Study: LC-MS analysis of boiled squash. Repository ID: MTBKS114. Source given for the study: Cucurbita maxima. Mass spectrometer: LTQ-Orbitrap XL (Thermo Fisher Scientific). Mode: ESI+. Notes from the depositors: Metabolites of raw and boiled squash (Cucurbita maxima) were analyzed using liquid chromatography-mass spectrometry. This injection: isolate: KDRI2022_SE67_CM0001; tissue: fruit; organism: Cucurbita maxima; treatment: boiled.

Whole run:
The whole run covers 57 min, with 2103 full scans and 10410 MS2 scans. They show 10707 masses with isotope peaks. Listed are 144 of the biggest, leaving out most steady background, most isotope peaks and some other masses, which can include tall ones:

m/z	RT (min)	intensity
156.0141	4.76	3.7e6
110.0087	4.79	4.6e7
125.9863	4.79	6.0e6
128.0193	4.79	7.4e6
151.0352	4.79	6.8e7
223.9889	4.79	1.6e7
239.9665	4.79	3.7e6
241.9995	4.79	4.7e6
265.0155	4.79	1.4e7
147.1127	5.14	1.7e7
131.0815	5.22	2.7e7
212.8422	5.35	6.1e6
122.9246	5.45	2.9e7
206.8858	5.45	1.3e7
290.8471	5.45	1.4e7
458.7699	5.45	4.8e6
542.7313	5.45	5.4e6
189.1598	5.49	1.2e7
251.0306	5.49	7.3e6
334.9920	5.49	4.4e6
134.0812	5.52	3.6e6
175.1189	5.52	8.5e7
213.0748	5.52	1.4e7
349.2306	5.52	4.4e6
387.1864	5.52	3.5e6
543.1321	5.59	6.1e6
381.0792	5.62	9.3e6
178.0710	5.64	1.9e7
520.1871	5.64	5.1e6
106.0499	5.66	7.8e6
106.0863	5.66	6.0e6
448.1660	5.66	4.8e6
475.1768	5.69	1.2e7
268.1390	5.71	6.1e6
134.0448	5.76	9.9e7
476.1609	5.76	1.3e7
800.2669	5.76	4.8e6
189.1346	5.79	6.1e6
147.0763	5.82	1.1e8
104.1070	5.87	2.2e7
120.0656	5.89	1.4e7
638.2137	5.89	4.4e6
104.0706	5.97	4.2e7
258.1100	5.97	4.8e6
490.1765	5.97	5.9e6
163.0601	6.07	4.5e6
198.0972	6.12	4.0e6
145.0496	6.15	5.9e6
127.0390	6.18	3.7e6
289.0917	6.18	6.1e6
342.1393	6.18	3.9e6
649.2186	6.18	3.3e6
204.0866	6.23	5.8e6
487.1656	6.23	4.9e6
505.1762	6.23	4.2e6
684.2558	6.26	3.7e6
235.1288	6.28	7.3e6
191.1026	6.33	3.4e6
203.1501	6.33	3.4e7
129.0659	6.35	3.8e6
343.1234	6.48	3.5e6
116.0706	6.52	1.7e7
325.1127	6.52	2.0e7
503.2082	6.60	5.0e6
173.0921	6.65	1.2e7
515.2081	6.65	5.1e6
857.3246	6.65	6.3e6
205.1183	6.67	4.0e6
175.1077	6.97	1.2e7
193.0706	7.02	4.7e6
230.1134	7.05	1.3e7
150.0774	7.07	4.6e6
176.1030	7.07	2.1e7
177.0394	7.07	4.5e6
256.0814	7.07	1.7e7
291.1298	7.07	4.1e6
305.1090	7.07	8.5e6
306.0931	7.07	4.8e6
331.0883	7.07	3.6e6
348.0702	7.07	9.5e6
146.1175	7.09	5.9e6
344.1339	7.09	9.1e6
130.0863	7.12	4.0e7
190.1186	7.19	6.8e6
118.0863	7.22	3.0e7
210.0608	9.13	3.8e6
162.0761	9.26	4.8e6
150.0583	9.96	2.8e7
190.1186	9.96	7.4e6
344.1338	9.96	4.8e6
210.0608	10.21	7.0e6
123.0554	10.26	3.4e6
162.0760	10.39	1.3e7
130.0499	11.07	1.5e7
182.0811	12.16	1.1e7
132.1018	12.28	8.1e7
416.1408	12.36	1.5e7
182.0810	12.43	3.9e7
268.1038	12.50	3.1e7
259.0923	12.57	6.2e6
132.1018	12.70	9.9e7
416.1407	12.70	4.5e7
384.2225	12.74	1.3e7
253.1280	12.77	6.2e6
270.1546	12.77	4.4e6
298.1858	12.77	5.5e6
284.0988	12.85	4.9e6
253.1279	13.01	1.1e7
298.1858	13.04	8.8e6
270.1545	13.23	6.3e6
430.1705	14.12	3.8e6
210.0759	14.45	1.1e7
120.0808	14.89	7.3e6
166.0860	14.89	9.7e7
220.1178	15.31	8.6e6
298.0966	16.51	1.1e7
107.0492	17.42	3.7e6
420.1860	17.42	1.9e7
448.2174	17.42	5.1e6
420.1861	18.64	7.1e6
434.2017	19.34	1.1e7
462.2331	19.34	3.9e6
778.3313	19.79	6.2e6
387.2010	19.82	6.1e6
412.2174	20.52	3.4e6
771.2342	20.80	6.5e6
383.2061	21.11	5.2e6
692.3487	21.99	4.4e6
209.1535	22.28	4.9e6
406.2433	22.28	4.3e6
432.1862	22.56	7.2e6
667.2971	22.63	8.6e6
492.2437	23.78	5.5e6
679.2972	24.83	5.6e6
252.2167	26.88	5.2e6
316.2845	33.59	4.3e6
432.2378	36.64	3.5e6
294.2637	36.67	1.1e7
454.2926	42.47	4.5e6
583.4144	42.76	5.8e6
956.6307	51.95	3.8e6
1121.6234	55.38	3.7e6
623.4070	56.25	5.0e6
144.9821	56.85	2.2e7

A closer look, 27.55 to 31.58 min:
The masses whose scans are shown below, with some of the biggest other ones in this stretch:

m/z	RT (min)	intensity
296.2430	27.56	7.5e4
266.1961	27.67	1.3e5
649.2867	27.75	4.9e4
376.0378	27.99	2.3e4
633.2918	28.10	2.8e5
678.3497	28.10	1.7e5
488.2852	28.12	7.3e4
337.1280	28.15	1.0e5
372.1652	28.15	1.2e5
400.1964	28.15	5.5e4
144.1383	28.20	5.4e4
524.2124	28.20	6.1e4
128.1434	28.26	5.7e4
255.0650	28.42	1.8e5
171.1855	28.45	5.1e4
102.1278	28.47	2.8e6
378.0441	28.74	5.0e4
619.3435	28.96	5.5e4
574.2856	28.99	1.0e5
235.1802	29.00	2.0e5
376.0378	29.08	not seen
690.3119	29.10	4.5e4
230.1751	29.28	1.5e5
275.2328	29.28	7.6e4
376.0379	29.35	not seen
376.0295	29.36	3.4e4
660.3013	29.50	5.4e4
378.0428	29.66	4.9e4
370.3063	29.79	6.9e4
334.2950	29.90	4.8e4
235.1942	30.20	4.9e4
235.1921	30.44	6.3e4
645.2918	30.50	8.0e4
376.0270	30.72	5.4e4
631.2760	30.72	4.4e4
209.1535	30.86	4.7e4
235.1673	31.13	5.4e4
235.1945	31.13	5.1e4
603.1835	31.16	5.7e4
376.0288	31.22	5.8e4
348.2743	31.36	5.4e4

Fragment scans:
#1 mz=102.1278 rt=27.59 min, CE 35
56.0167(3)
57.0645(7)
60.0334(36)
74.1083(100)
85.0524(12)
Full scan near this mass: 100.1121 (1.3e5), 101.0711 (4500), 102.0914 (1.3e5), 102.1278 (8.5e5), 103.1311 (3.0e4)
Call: Best ion formula, uncertain: C6H16N+.

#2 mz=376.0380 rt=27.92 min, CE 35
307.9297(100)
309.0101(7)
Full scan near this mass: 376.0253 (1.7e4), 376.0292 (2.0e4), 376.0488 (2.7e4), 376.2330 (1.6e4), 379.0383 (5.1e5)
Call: Best ion formula, uncertain: C15H17Cl3N3O2+. This scan alone may not settle the call. Some main peaks are unassigned, so the spectrum may be mixed.

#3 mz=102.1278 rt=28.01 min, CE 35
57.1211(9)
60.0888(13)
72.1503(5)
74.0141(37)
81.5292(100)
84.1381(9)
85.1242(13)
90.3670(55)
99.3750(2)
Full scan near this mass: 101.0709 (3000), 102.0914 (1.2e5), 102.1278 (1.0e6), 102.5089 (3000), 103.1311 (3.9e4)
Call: Best ion formula, uncertain: C6H16N+. Some main peaks are unassigned, so the spectrum may be mixed.

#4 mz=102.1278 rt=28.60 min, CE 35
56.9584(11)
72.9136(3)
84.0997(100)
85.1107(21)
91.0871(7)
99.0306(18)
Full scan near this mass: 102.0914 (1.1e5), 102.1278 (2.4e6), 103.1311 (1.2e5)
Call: Best ion formula, uncertain: C6H16N+. Some main peaks are unassigned, so the spectrum may be mixed.

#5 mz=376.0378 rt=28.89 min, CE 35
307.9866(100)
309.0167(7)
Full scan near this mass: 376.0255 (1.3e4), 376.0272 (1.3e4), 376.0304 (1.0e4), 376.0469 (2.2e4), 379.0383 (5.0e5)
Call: [M+H]+ of C15H16Cl3N3O2, probably Prochloraz, CCCN(CCOc1c(Cl)cc(Cl)cc1Cl)C(=O)n1ccnc1. This scan alone may not settle the call. (p = 0.83).
Ranked candidates for C15H16Cl3N3O2 [M+H]+: Prochloraz, CCCN(CCOc1c(Cl)cc(Cl)cc1Cl)C(=O)n1ccnc1 83% | not listed 17%

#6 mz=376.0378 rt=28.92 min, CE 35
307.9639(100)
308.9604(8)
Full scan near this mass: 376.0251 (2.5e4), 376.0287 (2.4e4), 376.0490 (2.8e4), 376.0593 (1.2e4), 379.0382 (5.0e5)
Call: [M+H]+ of C15H16Cl3N3O2, probably Prochloraz, CCCN(CCOc1c(Cl)cc(Cl)cc1Cl)C(=O)n1ccnc1. This scan alone may not settle the call. (p = 0.83).
Ranked candidates for C15H16Cl3N3O2 [M+H]+: Prochloraz, CCCN(CCOc1c(Cl)cc(Cl)cc1Cl)C(=O)n1ccnc1 83% | not listed 17%

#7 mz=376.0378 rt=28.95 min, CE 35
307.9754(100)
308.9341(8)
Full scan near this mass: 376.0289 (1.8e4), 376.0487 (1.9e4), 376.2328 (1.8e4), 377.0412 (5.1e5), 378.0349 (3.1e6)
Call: [M+H]+ of C15H16Cl3N3O2, probably Prochloraz, CCCN(CCOc1c(Cl)cc(Cl)cc1Cl)C(=O)n1ccnc1. This scan alone may not settle the call. (p = 0.82).
Ranked candidates for C15H16Cl3N3O2 [M+H]+: Prochloraz, CCCN(CCOc1c(Cl)cc(Cl)cc1Cl)C(=O)n1ccnc1 82% | not listed 18%
Fragment ions: 307.9754 C10H9Cl3N3O2+ loss of C5H8

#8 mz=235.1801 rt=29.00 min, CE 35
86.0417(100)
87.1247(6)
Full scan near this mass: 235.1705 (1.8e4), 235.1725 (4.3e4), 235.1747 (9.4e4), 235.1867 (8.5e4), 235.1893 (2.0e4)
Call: Best ion formula, uncertain: C14H23N2O+. Some main peaks are unassigned, so the spectrum may be mixed.

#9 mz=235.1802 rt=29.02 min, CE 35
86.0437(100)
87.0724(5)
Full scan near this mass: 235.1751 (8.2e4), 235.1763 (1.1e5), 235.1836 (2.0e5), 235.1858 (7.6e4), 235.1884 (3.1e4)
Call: Best ion formula, uncertain: C14H23N2O+. Some main peaks are unassigned, so the spectrum may be mixed.

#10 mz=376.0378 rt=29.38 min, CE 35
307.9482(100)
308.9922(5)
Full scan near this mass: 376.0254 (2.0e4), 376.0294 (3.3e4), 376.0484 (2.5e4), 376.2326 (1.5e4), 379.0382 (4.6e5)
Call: Best ion formula, uncertain: C15H17Cl3N3O2+. This scan alone may not settle the call. Some main peaks are unassigned, so the spectrum may be mixed.

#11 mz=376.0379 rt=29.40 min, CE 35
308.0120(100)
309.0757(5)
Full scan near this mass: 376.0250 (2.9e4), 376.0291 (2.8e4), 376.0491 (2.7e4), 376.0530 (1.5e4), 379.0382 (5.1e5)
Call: [M+H]+ of C15H16Cl3N3O2; best candidate, uncertain: Prochloraz, CCCN(CCOc1c(Cl)cc(Cl)cc1Cl)C(=O)n1ccnc1. This scan alone may not settle the call. (p = 0.69).
Ranked candidates for C15H16Cl3N3O2 [M+H]+: Prochloraz, CCCN(CCOc1c(Cl)cc(Cl)cc1Cl)C(=O)n1ccnc1 69% | not listed 31%
Fragment ions: 308.0120 C11H13Cl3N3O+ loss of C4H4O

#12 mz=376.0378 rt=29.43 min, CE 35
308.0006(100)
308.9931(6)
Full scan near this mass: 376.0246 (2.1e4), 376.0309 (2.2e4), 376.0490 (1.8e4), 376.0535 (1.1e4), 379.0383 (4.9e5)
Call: [M+H]+ of C15H16Cl3N3O2; best candidate, uncertain: Prochloraz, CCCN(CCOc1c(Cl)cc(Cl)cc1Cl)C(=O)n1ccnc1. This scan alone may not settle the call. (p = 0.69).
Ranked candidates for C15H16Cl3N3O2 [M+H]+: Prochloraz, CCCN(CCOc1c(Cl)cc(Cl)cc1Cl)C(=O)n1ccnc1 69% | not listed 31%
Fragment ions: 308.9931 C11H12Cl3N2O2+ loss of C4H5N | 308.0006 C12H13Cl3NO2+ loss of C3H4N2

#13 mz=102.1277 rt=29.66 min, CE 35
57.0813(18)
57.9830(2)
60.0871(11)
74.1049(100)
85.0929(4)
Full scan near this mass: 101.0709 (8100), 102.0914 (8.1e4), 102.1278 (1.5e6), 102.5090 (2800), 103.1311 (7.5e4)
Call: Best ion formula, uncertain: C6H16N+. Some main peaks are unassigned, so the spectrum may be mixed.

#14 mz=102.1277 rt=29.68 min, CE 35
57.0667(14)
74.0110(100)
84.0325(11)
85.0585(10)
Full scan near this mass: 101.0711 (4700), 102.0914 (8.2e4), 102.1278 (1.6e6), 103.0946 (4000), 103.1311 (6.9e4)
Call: Best ion formula, uncertain: C6H16N+. This scan alone may not settle the call. Some main peaks are unassigned, so the spectrum may be mixed.

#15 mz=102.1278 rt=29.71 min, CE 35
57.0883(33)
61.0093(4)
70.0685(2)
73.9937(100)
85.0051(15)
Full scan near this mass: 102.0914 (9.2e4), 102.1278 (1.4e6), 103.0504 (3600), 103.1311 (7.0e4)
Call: Best ion formula, uncertain: C6H16N+. Some main peaks are unassigned, so the spectrum may be mixed.

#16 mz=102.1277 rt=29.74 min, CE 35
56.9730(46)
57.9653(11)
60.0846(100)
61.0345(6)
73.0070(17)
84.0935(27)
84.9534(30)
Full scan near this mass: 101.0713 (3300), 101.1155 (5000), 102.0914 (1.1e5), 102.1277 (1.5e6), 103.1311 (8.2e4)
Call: Best ion formula, uncertain: C6H16N+. Some main peaks are unassigned, so the spectrum may be mixed.

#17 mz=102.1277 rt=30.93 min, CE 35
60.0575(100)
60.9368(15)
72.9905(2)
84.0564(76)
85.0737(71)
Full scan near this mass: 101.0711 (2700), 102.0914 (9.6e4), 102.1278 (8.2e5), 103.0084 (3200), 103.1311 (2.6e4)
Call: Best ion formula, uncertain: C6H16N+. Some main peaks are unassigned, so the spectrum may be mixed.

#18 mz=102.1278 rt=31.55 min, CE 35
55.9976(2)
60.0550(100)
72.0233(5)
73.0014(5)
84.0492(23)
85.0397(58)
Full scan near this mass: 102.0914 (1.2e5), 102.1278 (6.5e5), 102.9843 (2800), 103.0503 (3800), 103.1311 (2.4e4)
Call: Best ion formula, uncertain: C6H16N+. Some main peaks are unassigned, so the spectrum may be mixed.

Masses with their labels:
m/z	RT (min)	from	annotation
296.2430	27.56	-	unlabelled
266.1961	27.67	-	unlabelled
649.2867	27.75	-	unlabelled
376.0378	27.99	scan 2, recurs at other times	tentatively C15H17Cl3N3O2+ (the spectrum may be mixed) (perhaps background, or a peak's tail)
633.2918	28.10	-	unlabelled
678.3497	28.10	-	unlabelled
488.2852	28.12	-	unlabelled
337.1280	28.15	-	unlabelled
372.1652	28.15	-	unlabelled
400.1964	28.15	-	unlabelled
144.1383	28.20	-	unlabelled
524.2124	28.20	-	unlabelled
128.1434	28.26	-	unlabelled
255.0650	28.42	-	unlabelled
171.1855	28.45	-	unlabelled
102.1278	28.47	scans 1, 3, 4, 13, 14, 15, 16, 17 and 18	tentatively C6H16N+
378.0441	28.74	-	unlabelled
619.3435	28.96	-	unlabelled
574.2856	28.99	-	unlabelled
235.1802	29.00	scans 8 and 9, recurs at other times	tentatively C14H23N2O+ (the spectrum may be mixed) (perhaps background, or a peak's tail)
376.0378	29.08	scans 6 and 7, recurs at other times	likely Prochloraz, C15H16Cl3N3O2 [M+H]+ (not in the survey scan, so doubtful) (perhaps background, or a peak's tail)
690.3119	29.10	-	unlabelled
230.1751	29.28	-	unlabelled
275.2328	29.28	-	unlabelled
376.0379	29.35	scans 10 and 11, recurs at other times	tentatively Prochloraz, C15H16Cl3N3O2 [M+H]+ (not in the survey scan, so doubtful) (perhaps background, or a peak's tail)
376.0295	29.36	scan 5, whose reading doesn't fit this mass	unlabelled
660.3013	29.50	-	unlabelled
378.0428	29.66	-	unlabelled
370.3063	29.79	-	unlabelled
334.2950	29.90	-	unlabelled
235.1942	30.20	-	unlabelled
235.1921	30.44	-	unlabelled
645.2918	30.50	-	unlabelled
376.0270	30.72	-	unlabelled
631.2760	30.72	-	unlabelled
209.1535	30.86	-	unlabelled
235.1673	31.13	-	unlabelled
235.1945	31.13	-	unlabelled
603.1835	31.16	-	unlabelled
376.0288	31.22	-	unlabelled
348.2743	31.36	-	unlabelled